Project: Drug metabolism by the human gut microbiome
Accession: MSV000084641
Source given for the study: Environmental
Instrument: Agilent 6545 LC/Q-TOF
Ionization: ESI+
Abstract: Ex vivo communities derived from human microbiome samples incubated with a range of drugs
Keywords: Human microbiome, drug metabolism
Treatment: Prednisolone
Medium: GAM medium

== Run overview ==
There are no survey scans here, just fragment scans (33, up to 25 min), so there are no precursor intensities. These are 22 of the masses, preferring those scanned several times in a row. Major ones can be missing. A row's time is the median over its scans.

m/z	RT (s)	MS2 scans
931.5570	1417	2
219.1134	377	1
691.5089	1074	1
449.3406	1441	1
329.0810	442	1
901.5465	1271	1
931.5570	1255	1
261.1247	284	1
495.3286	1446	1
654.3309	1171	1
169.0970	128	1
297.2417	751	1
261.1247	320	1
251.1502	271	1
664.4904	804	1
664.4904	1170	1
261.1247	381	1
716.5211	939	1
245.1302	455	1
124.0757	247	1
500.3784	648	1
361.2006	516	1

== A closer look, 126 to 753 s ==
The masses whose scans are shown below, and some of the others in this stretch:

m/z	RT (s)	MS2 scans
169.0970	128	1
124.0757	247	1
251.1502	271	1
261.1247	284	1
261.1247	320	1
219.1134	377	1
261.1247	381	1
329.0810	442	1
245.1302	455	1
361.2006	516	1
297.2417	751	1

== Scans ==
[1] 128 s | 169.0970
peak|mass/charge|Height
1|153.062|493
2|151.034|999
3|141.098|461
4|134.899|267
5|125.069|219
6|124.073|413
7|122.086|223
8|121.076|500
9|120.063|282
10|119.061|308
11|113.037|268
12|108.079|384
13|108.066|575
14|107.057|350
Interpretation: Likely formula C8H12N2O2 ([M+H]+, ion C8H13N2O2+). Some main peaks are unassigned, so the spectrum may be mixed.

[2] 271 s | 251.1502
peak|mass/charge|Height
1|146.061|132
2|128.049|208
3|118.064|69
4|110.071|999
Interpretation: Candidate ion formulas, none certain: C12H19N4O2+ 0.63. If C12H19N4O2+: fragments: 146.061 C9H8NO+, 128.049 C9H6N+, 118.064 C8H8N+, 110.071 C5H8N3+. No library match.

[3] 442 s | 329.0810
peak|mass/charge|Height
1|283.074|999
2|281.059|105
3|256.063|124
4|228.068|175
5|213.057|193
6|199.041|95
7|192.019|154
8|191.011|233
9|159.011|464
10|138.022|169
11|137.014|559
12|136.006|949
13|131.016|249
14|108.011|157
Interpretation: Precursor loses CH2O2 to 283.074. Candidate ion formulas, none certain: C13H17N2O6S+ 0.59. The first would be C13H16N2O6S as [M+H]+. If C13H17N2O6S+: assigned product ions: 283.074 C12H15N2O4S+, 281.059 C12H13N2O4S+, 256.063 C11H14NO4S+, 228.068 C10H14NO3S+, 213.057 C10H13O3S+, 199.041 C9H11O3S+, 191.011 C5H7N2O4S+, 159.011 C6H7O3S+, 138.022 C3H8NO3S+, 136.006 C3H6NO3S+, 131.016 C5H7O2S+, 108.011 C2H6NO2S+. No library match.

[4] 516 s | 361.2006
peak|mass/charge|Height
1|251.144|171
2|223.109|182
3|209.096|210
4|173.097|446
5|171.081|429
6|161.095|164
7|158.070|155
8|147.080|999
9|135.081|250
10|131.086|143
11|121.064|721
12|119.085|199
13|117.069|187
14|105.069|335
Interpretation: C21H28O5, [M+H]+: prednisolone or an isomer (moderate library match). C1(O)(C(=O)CO)CCC2C3CCC4=CC(=O)C=CC4(C)C3C(O)CC21C Alternative with the same formula: Aldosterone (CC12CCC(=O)C=C1CCC1C2C(O)CC2(C=O)C(C(=O)CO)CCC12). Belongs to Lipids and lipid-like molecules / Steroids and steroid derivatives.
Fragment ions: m/z 105.069 C8H9+; m/z 117.069 C9H9+; m/z 119.085 C9H11+; m/z 121.064 C8H9O+; m/z 131.086 C10H11+; m/z 135.081 C9H11O+; m/z 147.080 C10H11O+; m/z 161.095 C11H13O+; m/z 171.081 C12H11O+ (loss of C9H18O4); m/z 173.097 C12H13O+ (loss of C9H16O4); m/z 251.144 C18H19O+

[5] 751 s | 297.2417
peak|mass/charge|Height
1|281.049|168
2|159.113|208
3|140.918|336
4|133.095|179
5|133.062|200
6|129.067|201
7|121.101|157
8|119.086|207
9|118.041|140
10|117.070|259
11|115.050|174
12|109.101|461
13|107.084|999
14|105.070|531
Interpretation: Ion formula probably C18H33O3+.
Fragment ions: m/z 105.070 C8H9+; m/z 107.084 C8H11+ (loss of C10H22O3); m/z 109.101 C8H13+ (loss of C10H20O3); m/z 117.070 C9H9+; m/z 119.086 C9H11+; m/z 121.101 C9H13+ (loss of C9H20O3)

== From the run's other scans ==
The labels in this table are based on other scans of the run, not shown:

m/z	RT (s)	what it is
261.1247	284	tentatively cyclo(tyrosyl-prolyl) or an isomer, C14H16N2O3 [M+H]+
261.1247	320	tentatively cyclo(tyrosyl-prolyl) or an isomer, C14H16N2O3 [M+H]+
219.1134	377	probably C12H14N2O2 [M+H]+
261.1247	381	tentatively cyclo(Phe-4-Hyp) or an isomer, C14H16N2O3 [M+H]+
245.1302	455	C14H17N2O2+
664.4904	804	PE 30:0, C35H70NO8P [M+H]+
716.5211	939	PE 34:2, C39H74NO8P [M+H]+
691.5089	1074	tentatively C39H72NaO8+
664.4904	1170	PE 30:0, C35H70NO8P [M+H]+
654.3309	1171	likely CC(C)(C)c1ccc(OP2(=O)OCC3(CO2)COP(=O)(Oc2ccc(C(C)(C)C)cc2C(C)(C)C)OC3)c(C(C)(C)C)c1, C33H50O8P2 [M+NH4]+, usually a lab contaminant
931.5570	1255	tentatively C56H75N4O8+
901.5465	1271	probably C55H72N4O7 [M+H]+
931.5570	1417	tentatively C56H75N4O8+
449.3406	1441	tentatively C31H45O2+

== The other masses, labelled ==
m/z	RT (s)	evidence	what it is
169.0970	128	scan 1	probably C8H12N2O2 [M+H]+ (the spectrum may be mixed)
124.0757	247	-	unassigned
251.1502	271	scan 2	unassigned
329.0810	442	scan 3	unassigned
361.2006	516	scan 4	tentatively prednisolone or an isomer, C21H28O5 [M+H]+
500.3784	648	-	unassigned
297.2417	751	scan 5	tentatively C18H33O3+
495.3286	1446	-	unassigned